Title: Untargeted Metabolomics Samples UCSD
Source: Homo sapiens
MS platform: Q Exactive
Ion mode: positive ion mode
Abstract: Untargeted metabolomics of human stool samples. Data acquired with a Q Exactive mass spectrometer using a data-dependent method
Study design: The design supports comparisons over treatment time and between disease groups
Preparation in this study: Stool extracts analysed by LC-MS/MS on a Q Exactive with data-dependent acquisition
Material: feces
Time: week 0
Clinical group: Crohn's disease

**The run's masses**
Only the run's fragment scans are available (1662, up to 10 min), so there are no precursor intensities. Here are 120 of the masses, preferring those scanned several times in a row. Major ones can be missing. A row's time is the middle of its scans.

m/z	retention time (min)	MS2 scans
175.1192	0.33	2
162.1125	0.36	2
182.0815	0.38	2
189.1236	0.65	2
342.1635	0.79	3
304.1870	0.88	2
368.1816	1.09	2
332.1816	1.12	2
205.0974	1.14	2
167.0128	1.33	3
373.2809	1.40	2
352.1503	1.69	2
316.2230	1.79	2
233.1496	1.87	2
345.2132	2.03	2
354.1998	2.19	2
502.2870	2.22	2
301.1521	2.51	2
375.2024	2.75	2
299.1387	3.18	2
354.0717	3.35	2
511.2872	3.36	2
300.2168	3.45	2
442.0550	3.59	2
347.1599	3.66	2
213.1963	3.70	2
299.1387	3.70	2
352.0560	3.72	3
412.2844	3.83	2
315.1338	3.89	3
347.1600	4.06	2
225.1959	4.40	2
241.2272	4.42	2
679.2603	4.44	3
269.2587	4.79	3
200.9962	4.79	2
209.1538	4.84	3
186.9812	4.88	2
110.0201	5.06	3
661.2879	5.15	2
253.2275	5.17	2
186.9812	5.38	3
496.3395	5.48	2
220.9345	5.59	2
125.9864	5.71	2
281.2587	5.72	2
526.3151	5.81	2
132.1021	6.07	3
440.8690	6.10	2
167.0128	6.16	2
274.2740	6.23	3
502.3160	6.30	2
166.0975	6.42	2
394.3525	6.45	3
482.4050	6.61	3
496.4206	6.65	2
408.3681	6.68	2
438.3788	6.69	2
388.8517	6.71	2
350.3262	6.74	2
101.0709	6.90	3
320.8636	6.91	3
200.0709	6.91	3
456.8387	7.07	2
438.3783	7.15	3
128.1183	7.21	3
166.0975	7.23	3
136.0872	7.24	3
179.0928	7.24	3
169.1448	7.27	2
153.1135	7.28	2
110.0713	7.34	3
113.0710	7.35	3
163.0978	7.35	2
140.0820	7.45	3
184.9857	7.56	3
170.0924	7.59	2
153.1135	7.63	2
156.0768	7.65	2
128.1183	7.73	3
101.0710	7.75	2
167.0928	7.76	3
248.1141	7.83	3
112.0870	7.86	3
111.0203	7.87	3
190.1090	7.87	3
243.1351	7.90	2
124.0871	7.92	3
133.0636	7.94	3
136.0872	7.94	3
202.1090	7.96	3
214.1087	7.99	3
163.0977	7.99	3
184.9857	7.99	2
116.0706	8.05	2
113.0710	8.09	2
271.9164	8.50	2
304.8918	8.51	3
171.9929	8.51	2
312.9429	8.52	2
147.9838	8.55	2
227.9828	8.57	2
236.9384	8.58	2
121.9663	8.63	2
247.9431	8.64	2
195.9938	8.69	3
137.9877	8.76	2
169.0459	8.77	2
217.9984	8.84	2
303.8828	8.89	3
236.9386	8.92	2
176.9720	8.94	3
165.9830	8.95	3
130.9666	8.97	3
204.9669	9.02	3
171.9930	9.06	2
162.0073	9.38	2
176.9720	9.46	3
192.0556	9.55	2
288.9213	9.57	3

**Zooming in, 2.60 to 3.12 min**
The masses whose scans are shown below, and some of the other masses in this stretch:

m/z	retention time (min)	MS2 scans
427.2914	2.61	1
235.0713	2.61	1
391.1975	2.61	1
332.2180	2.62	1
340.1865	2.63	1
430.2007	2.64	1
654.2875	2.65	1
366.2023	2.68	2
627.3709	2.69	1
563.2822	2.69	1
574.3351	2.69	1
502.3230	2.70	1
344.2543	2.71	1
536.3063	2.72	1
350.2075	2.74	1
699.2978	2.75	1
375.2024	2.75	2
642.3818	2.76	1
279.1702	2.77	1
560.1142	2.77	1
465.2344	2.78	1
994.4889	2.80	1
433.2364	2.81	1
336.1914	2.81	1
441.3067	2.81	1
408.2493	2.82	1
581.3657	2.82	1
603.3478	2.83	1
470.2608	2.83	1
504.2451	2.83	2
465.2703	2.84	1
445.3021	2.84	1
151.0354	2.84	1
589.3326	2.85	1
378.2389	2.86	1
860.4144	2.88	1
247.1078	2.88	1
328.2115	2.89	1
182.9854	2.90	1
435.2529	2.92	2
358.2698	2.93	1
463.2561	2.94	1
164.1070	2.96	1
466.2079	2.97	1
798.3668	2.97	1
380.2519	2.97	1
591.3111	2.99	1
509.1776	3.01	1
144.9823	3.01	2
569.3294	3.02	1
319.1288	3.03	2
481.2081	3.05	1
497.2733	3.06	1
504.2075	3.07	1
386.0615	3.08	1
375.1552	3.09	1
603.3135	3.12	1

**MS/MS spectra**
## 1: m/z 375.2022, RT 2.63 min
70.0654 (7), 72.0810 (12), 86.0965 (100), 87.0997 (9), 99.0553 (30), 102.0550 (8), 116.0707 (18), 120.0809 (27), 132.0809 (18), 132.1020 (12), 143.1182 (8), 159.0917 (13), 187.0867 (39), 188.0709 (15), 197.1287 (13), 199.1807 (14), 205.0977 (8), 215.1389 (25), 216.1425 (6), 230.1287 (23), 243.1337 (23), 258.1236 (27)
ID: C19H27N4O4+; most likely C19H26N4O4 as [M+H]+. No structure assigned. Confidence 0.72.
Fragment ions: m/z 258.1236 C14H16N3O2+; m/z 243.1337 C11H19N2O4+; m/z 230.1287 C13H16N3O+; m/z 215.1389 C10H19N2O3+; m/z 205.0977 C11H13N2O2+; m/z 199.1807 C11H23N2O+; m/z 197.1287 C10H17N2O2+; m/z 188.0709 C11H10NO2+; m/z 187.0867 C11H11N2O+; m/z 159.0917 C10H11N2+; m/z 143.1182 C7H15N2O+; m/z 132.1020 C6H14NO2+; m/z 132.0809 C9H10N+; m/z 120.0809 C8H10N+; m/z 116.0707 C5H10NO2+; m/z 102.0550 C4H8NO2+; m/z 99.0553 C4H7N2O+; m/z 86.0965 C5H12N+; m/z 72.0810 C4H10N+; m/z 70.0654 C4H8N+
Ranked candidates for C19H26N4O4 [M+H]+: CCC(C)C(N)C(=O)NCC(=O)NC(Cc1c[nH]c2ccccc12)C(=O)O: 0.32; CC(C)CC(NC(=O)CN)C(=O)NC(Cc1c[nH]c2ccccc12)C(=O)O: 0.11; CC(C)CC(N)C(=O)NCC(=O)NC(Cc1c[nH]c2ccccc12)C(=O)O: 0.08; CCC(C)C(NC(=O)CN)C(=O)NC(Cc1c[nH]c2ccccc12)C(=O)O: 0.05; CCC(C)C(N)C(=O)NC(Cc1c[nH]c2ccccc12)C(=O)NCC(=O)O: 0.05; none of these: 0.39

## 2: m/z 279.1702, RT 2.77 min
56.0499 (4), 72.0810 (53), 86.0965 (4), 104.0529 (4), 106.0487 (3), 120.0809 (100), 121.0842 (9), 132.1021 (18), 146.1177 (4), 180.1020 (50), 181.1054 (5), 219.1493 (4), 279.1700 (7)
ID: The ion is C15H23N2O3+. Confidence 1.00. Likely class: Carboxylic acids and derivatives.
Fragment ions: m/z 279.1700 C15H23N2O3+ (precursor); m/z 180.1020 C10H14NO2+; m/z 132.1021 C6H14NO2+; m/z 120.0809 C8H10N+; m/z 72.0810 C4H10N+

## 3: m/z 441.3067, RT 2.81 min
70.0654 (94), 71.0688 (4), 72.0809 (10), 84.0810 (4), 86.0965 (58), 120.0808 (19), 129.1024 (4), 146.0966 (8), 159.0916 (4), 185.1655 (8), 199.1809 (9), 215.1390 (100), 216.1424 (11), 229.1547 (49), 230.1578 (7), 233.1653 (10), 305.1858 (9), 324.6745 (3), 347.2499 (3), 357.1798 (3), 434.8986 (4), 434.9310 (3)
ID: C22H41N4O5+; most likely C22H40N4O5 as [M+H]+. No structure assigned. Confidence 0.97. Likely class: Polypeptides.
Fragment ions: m/z 233.1653 C14H21N2O+; m/z 229.1547 C11H21N2O3+; m/z 215.1390 C10H19N2O3+; m/z 199.1809 C11H23N2O+; m/z 185.1655 C10H21N2O+; m/z 146.0966 C10H12N+; m/z 120.0808 C8H10N+; m/z 86.0965 C5H12N+; m/z 84.0810 C5H10N+; m/z 72.0809 C4H10N+; m/z 70.0654 C4H8N+
Ranked candidates for C22H40N4O5 [M+H]+: CCC(C)C(NC(=O)C(N)CC(C)C)C(=O)N1CCCC1C(=O)NC(C(=O)O)C(C)C (in silico): 0.04; CC(C)CC(N)C(=O)NC(CC(C)C)C(=O)N1CCCC1C(=O)NC(C(=O)O)C(C)C (in silico): 0.03; CCC(C)C(N)C(=O)NC(C(=O)N1CCCC1C(=O)NC(C(=O)O)C(C)C)C(C)CC (in silico): 0.03; none of these: 0.90

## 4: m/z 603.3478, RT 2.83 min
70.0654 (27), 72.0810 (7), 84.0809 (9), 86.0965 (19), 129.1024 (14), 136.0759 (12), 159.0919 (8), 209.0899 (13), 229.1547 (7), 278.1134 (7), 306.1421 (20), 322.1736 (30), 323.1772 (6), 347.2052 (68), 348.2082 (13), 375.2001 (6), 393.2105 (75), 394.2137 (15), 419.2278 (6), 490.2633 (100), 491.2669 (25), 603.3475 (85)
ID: C28H48N6NaO7+; most likely C28H48N6O7 as [M+Na]+. No structure assigned. Confidence 0.95. Likely class: Polypeptides.
Fragment ions: m/z 603.3475 C28H48N6NaO7+ (precursor); m/z 490.2633 C22H37N5NaO6+; m/z 322.1736 C14H25N3NaO4+; m/z 306.1421 C13H21N3NaO4+; m/z 278.1134 C13H16N3O4+; m/z 229.1547 C11H21N2O3+; m/z 209.0899 C8H14N2NaO3+; m/z 159.0919 C10H11N2+; m/z 136.0759 C8H10NO+; m/z 129.1024 C6H13N2O+; m/z 86.0965 C5H12N+; m/z 84.0809 C5H10N+; m/z 72.0810 C4H10N+; m/z 70.0654 C4H8N+

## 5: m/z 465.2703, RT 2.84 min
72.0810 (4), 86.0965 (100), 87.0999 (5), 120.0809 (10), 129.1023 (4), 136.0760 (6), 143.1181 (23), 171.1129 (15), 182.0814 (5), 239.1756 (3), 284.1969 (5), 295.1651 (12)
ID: C23H37N4O6+; most likely C23H36N4O6 as [M+H]+. No structure assigned. Confidence 0.98. Likely class: Polypeptides.
Fragment ions: m/z 295.1651 C15H23N2O4+; m/z 284.1969 C14H26N3O3+; m/z 182.0814 C9H12NO3+; m/z 171.1129 C8H15N2O2+; m/z 143.1181 C7H15N2O+; m/z 136.0760 C8H10NO+; m/z 120.0809 C8H10N+; m/z 86.0965 C5H12N+

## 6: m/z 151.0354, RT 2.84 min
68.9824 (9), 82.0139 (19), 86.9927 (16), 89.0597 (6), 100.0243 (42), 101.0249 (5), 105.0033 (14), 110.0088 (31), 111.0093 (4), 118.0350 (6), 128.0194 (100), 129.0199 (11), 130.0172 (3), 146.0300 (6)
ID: Reads as magnesium adduct ion (MgC5H7N2O2+). Confidence 0.79.

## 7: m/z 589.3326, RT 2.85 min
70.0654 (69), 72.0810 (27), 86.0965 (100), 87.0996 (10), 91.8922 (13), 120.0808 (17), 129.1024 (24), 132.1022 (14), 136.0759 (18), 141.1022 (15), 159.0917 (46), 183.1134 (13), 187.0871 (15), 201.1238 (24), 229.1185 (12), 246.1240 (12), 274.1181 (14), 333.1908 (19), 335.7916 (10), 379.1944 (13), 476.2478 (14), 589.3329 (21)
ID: Small ions: 159.0917 C10H11N2+, 141.1022 C7H13N2O+, 136.0759 C8H10NO+, 132.1022 C6H14NO2+, 129.1024 C6H13N2O+, 120.0808 C8H10N+, 86.0965 C5H12N+, 72.0810 C4H10N+, 70.0654 C4H8N+.

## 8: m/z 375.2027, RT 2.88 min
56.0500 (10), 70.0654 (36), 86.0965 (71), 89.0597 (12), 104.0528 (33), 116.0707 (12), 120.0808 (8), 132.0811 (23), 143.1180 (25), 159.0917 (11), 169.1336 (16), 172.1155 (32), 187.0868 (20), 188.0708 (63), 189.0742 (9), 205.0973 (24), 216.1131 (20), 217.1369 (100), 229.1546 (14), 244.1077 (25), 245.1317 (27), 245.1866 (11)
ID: Best ion formula, uncertain: C19H27N4O4+. This ion alone may not settle the call. Confidence 0.76.
Fragment ions: m/z 244.1077 C13H14N3O2+; m/z 229.1546 C11H21N2O3+; m/z 216.1131 C12H14N3O+; m/z 205.0973 C11H13N2O2+; m/z 188.0708 C11H10NO2+; m/z 187.0868 C11H11N2O+; m/z 169.1336 C9H17N2O+; m/z 159.0917 C10H11N2+; m/z 143.1180 C7H15N2O+; m/z 132.0811 C9H10N+; m/z 120.0808 C8H10N+; m/z 116.0707 C5H10NO2+; m/z 86.0965 C5H12N+; m/z 70.0654 C4H8N+; m/z 56.0500 C3H6N+

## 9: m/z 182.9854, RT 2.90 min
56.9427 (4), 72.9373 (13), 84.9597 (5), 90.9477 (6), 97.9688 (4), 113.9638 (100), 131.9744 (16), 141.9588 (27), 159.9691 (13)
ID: Likely inorganic or metal-containing ion. Confidence 0.80.

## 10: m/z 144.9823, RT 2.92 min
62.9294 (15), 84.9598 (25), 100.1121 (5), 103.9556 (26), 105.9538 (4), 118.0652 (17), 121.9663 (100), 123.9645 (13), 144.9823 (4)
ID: Likely inorganic or metal-containing ion. Confidence 0.80.

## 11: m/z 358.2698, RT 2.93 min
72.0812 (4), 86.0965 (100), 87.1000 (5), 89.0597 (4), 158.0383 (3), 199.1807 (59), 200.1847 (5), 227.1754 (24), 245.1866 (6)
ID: C18H36N3O4+; most likely C18H35N3O4 as [M+H]+. No structure assigned. Confidence 0.99.
Fragment ions: m/z 245.1866 C12H25N2O3+; m/z 227.1754 C12H23N2O2+; m/z 199.1807 C11H23N2O+; m/z 86.0965 C5H12N+; m/z 72.0812 C4H10N+
Ranked candidates for C18H35N3O4 [M+H]+: Leu-leu-leu, CC(C)CC(N)C(=O)NC(CC(C)C)C(=O)NC(CC(C)C)C(=O)O: 0.15; Ile-Ile-Ile, CCC(C)C(N)C(=O)NC(C(=O)NC(C(=O)O)C(C)CC)C(C)CC: 0.04; none of these: 0.81

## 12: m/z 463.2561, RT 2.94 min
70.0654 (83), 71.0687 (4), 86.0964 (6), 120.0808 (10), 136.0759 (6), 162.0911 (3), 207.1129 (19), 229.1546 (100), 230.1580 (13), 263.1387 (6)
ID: C23H35N4O6+; most likely C23H34N4O6 as [M+H]+. No structure assigned. Confidence 0.97.
Fragment ions: m/z 263.1387 C14H19N2O3+; m/z 229.1546 C11H21N2O3+; m/z 207.1129 C11H15N2O2+; m/z 136.0759 C8H10NO+; m/z 120.0808 C8H10N+; m/z 86.0964 C5H12N+; m/z 70.0654 C4H8N+
Ranked candidates for C23H34N4O6 [M+H]+: CC(C)CC(NC(=O)C1CCCN1C(=O)C(Cc1ccccc1)NC(=O)C(N)CO)C(=O)O (in silico): 0.06; CCC(C)C(NC(=O)C1CCCN1C(=O)C(Cc1ccccc1)NC(=O)C(N)CO)C(=O)O (in silico): 0.05; none of these: 0.89

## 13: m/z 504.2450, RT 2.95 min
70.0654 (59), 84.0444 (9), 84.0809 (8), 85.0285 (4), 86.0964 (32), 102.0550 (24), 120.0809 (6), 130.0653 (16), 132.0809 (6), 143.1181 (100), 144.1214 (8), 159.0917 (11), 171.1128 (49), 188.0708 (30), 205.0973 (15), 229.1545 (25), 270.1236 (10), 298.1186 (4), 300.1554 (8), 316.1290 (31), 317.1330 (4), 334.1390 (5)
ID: C24H34N5O7+; most likely C24H33N5O7 as [M+H]+. No structure assigned. Confidence 0.98.
Fragment ions: m/z 334.1390 C16H20N3O5+; m/z 316.1290 C16H18N3O4+; m/z 300.1554 C13H22N3O5+; m/z 270.1236 C15H16N3O2+; m/z 229.1545 C11H21N2O3+; m/z 205.0973 C11H13N2O2+; m/z 188.0708 C11H10NO2+; m/z 171.1128 C8H15N2O2+; m/z 159.0917 C10H11N2+; m/z 143.1181 C7H15N2O+; m/z 132.0809 C9H10N+; m/z 130.0653 C9H8N+; m/z 120.0809 C8H10N+; m/z 102.0550 C4H8NO2+; m/z 86.0964 C5H12N+; m/z 84.0809 C5H10N+; m/z 84.0444 C4H6NO+; m/z 70.0654 C4H8N+
Ranked candidates for C24H33N5O7 [M+H]+: CC(C)CC(NC(=O)CN)C(=O)NC(CCC(=O)O)C(=O)NC(Cc1c[nH]c2ccccc12)C(=O)O (in silico): 0.06; CCC(C)C(NC(=O)CN)C(=O)NC(CCC(=O)O)C(=O)NC(Cc1c[nH]c2ccccc12)C(=O)O (in silico): 0.04; none of these: 0.90

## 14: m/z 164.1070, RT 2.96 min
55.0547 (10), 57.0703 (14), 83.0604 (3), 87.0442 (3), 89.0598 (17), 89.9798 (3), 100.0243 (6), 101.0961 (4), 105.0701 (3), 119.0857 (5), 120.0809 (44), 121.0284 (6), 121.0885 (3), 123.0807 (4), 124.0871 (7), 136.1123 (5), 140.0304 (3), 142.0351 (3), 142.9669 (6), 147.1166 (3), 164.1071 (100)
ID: C10H14NO+; most likely C10H13NO as [M+H]+. No structure assigned. Confidence 0.90.
Fragment ions: m/z 164.1071 C10H14NO+ (precursor); m/z 136.1123 C9H14N+; m/z 123.0807 C8H11O+; m/z 120.0809 C8H10N+; m/z 119.0857 C9H11+; m/z 105.0701 C8H9+; m/z 57.0703 C4H9+; m/z 55.0547 C4H7+

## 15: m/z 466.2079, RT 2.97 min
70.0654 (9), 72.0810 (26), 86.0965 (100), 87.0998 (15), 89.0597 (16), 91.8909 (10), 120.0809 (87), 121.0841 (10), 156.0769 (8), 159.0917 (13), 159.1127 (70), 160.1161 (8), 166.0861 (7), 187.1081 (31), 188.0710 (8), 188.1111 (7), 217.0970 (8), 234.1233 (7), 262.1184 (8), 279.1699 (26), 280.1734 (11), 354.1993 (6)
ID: [M+H]+ of C24H27N5O5; a weak lead is NC(=O)CC(NC(=O)C(N)Cc1ccccc1)C(=O)NC(Cc1c[nH]c2ccccc12)C(=O)O or something close to it. Confidence 0.56. Likely class: Polypeptides. This scan alone may not settle the call.
Fragment ions: m/z 279.1699 C15H23N2O3+; m/z 262.1184 C13H16N3O3+; m/z 234.1233 C12H16N3O2+; m/z 217.0970 C12H13N2O2+; m/z 188.0710 C11H10NO2+; m/z 187.1081 C8H15N2O3+; m/z 166.0861 C9H12NO2+; m/z 159.1127 C7H15N2O2+; m/z 159.0917 C10H11N2+; m/z 156.0769 C6H10N3O2+; m/z 120.0809 C8H10N+; m/z 86.0965 C5H12N+; m/z 72.0810 C4H10N+; m/z 70.0654 C4H8N+

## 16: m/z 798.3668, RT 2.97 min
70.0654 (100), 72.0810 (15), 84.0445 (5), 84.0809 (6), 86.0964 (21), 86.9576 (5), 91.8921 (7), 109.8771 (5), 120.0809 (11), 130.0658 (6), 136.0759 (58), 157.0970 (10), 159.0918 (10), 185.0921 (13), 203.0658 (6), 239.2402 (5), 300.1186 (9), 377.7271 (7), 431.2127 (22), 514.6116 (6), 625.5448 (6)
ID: Small ions: 159.0918 C10H11N2+, 157.0970 C7H13N2O2+, 136.0759 C8H10NO+, 120.0809 C8H10N+, 86.0964 C5H12N+, 84.0809 C5H10N+, 84.0445 C4H6NO+, 72.0810 C4H10N+, 70.0654 C4H8N+.

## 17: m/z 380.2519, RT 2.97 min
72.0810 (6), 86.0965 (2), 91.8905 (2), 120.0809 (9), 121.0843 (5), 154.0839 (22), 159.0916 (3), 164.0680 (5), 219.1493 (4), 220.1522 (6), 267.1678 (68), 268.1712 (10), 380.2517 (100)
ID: Comes out with scan 11, and together they fit one molecule, C18H35N3O4, as [M+H]+ there and [M+Na]+ here. That would make the ion C18H35N3NaO4+.
Fragment ions: m/z 380.2517 C18H35N3NaO4+ (precursor); m/z 267.1678 C12H24N2NaO3+; m/z 164.0680 C7H11NNaO2+; m/z 154.0839 C6H13NNaO2+; m/z 120.0809 C8H10N+; m/z 72.0810 C4H10N+

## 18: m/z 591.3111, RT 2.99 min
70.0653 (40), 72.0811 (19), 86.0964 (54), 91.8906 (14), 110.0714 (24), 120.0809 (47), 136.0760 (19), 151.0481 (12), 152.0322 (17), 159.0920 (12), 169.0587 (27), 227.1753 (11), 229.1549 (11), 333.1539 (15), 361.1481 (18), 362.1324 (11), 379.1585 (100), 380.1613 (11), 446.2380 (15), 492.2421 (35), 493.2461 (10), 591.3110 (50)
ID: C26H44N6NaO8+; most likely C26H44N6O8 as [M+Na]+. No structure assigned. This ion alone may not settle the call. Confidence 0.82.
Fragment ions: m/z 591.3110 C26H44N6NaO8+ (precursor); m/z 492.2421 C21H35N5NaO7+; m/z 446.2380 C20H33N5NaO5+; m/z 362.1324 C15H21N3NaO6+; m/z 361.1481 C15H22N4NaO5+; m/z 229.1549 C11H21N2O3+; m/z 227.1753 C12H23N2O2+; m/z 169.0587 C5H10N2NaO3+; m/z 159.0920 C10H11N2+; m/z 152.0322 C5H7NNaO3+; m/z 151.0481 C5H8N2NaO2+; m/z 136.0760 C8H10NO+; m/z 120.0809 C8H10N+; m/z 110.0714 C5H8N3+; m/z 86.0964 C5H12N+; m/z 72.0811 C4H10N+; m/z 70.0653 C4H8N+

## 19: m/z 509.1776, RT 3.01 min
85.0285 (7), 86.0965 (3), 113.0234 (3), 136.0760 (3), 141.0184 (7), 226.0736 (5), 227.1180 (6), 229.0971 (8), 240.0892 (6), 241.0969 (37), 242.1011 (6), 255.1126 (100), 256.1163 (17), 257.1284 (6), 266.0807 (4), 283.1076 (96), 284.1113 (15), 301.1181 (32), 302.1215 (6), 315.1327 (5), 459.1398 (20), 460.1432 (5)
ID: Small ions: 141.0184 C6H5O4+, 85.0285 C4H5O2+. Candidate ion formulas, none certain: C24H33N2O6S2+, score 0.38.

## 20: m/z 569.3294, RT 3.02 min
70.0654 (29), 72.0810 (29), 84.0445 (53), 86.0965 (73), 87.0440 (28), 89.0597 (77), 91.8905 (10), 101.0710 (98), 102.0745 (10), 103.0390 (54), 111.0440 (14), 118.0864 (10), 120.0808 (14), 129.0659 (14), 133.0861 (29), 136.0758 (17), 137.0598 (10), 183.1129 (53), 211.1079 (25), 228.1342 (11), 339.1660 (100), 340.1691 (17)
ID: Appears at about the same time as scan 18, and the two masses fit one molecule, C26H44N6O8, as [M+Na]+ there and [M+H]+ here. So this ion is probably C26H45N6O8+.
Fragment ions: m/z 339.1660 C15H23N4O5+; m/z 228.1342 C10H18N3O3+; m/z 211.1079 C10H15N2O3+; m/z 183.1129 C9H15N2O2+; m/z 137.0598 C8H9O2+; m/z 136.0758 C8H10NO+; m/z 133.0861 C6H13O3+; m/z 129.0659 C5H9N2O2+; m/z 120.0808 C8H10N+; m/z 118.0864 C5H12NO2+; m/z 111.0440 C6H7O2+; m/z 103.0390 C4H7O3+; m/z 101.0710 C4H9N2O+; m/z 89.0597 C4H9O2+; m/z 87.0440 C4H7O2+; m/z 86.0965 C5H12N+; m/z 84.0445 C4H6NO+; m/z 72.0810 C4H10N+; m/z 70.0654 C4H8N+
Ranked candidates for C26H44N6O8 [M+H]+: CC(C)CC(NC(=O)C(CCC(N)=O)NC(=O)C(NC(=O)C1CCC(=O)N1)C(C)C)C(=O)NC(C(=O)O)C(C)C (in silico): 0.07; CCC(C)C(NC(=O)C(CCC(N)=O)NC(=O)C(NC(=O)C1CCC(=O)N1)C(C)C)C(=O)NC(C(=O)O)C(C)C (in silico): 0.04; none of these: 0.89

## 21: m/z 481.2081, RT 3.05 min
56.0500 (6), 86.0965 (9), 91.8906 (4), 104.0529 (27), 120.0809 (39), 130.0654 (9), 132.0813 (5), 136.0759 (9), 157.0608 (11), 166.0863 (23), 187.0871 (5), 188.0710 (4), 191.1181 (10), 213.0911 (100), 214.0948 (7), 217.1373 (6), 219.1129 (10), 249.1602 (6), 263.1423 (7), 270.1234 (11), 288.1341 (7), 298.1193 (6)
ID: Small ions: 157.0608 C6H9N2O3+, 136.0759 C8H10NO+, 132.0813 C9H10N+, 130.0654 C9H8N+, 120.0809 C8H10N+, 86.0965 C5H12N+, 56.0500 C3H6N+. Candidate ion formulas, none certain: C25H29N4O6+, score 0.23.

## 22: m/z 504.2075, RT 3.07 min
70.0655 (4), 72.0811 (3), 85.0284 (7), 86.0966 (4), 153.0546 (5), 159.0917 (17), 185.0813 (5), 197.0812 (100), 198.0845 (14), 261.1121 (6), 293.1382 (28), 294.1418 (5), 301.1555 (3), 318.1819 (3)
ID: C22H34NO12+; most likely C22H30O12 as [M+NH4]+. No structure assigned. Confidence 0.96.
Fragment ions: m/z 293.1382 C16H21O5+; m/z 261.1121 C15H17O4+; m/z 197.0812 C10H13O4+; m/z 185.0813 C9H13O4+; m/z 153.0546 C8H9O3+; m/z 85.0284 C4H5O2+

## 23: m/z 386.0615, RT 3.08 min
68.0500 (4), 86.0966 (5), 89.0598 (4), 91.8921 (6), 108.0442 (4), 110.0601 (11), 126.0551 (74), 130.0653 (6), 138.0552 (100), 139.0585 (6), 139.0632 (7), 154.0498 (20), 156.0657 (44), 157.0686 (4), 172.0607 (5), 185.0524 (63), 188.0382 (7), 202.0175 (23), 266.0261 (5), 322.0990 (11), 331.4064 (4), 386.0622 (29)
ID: C15H14F2N3O5S+; most likely C15H13F2N3O5S as [M+H]+. No structure assigned. Confidence 0.92.
Fragment ions: m/z 386.0622 C15H14F2N3O5S+ (precursor); m/z 322.0990 C15H14F2N3O3+; m/z 266.0261 C12H6F2NO4+; m/z 185.0524 C8H7F2N2O+; m/z 138.0552 C7H8NO2+; m/z 130.0653 C9H8N+; m/z 126.0551 C6H8NO2+; m/z 110.0601 C6H8NO+; m/z 108.0442 C6H6NO+
Ranked candidates for C15H13F2N3O5S [M+H]+: COc1c(CS(=O)(=O)c2nc3ccc(OC(F)F)cc3[nH]2)[nH]ccc1=O (in silico): 0.18; none of these: 0.82

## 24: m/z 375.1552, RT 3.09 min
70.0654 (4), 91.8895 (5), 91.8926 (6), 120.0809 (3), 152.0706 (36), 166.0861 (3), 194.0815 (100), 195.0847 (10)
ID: C19H23N2O6+; most likely C19H22N2O6 as [M+H]+. No structure assigned. Confidence 0.78.
Fragment ions: m/z 194.0815 C10H12NO3+; m/z 152.0706 C8H10NO2+; m/z 70.0654 C4H8N+
Ranked candidates for C19H22N2O6 [M+H]+: Cc1c(C=O)[nH]c(Cc2[nH]c(C=O)c(C)c2CCC(=O)O)c1CCC(=O)O: 0.46; Cc1c(Cc2[nH]c(C=O)c(CCC(=O)O)c2C)[nH]c(C=O)c1CCC(=O)O (in silico): 0.03; none of these: 0.51

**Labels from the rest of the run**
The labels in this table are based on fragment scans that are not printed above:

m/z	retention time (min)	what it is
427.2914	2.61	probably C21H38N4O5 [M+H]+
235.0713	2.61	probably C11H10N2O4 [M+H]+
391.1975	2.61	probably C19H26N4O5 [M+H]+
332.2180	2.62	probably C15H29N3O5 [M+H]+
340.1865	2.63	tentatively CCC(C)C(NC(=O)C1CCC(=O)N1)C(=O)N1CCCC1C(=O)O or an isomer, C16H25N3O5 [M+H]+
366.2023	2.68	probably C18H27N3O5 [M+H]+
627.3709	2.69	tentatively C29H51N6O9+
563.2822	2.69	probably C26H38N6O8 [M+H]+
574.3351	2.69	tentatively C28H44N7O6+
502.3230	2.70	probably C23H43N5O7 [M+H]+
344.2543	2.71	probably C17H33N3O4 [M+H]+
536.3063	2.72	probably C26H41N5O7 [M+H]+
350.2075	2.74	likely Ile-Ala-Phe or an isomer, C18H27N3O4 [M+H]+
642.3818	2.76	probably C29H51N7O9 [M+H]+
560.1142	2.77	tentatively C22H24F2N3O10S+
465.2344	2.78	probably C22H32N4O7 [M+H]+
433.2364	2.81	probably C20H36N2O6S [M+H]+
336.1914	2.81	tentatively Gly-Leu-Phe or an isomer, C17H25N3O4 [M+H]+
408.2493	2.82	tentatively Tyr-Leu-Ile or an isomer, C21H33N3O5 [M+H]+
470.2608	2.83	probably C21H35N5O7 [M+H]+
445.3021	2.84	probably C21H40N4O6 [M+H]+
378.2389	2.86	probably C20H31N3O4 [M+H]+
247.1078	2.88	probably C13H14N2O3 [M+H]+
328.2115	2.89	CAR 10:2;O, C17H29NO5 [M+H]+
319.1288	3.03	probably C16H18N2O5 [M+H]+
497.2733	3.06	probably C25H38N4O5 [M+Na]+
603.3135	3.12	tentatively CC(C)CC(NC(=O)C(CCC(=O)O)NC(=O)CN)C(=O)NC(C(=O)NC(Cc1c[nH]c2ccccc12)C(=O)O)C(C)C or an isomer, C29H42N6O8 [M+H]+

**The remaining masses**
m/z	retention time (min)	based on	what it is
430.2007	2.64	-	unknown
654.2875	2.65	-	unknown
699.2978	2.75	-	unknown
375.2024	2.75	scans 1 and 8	probably C19H26N4O4 [M+H]+
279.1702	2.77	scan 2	C15H23N2O3+
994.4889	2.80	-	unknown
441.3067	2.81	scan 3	probably C22H40N4O5 [M+H]+
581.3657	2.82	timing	probably [M+H]+ of the molecule that gives 603.3478 (C28H48N6O7)
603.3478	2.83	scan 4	probably C28H48N6O7 [M+Na]+
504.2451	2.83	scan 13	probably C24H33N5O7 [M+H]+
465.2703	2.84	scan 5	probably C23H36N4O6 [M+H]+
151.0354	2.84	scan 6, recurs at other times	probably a magnesium adduct ion (perhaps background, or a peak's tail)
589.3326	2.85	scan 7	unknown
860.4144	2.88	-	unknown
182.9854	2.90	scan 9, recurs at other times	probably an inorganic or metal-containing ion (perhaps background, or a peak's tail)
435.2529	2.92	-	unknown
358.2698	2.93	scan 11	probably C18H35N3O4 [M+H]+
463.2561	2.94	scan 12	probably C23H34N4O6 [M+H]+
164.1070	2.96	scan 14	probably C10H13NO [M+H]+
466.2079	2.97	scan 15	tentatively NC(=O)CC(NC(=O)C(N)Cc1ccccc1)C(=O)NC(Cc1c[nH]c2ccccc12)C(=O)O or an isomer, C24H27N5O5 [M+H]+
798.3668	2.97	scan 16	unknown
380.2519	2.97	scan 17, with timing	probably [M+Na]+ of the molecule that gives 358.2698 (C18H35N3O4)
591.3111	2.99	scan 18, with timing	probably [M+Na]+ of the molecule that gives 569.3294 (C26H44N6O8)
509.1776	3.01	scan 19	unknown
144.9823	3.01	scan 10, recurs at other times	probably an inorganic or metal-containing ion (perhaps background, or a peak's tail)
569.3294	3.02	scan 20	probably C26H44N6O8 [M+H]+
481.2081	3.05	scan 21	unknown
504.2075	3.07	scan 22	probably C22H30O12 [M+NH4]+
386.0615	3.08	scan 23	probably C15H13F2N3O5S [M+H]+
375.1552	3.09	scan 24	probably C19H22N2O6 [M+H]+

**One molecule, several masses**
- At 2.83 min, 2 masses probably come from one molecule, C28H48N6O7: 603.3478 [M+Na]+ and 581.3657 [M+H]+.
- At 2.93 min, 2 masses probably come from one molecule, C18H35N3O4: 358.2698 [M+H]+ and 380.2519 [M+Na]+.
- At 3.02 min, 2 masses probably come from one molecule, C26H44N6O8: 569.3294 [M+H]+ and 591.3111 [M+Na]+.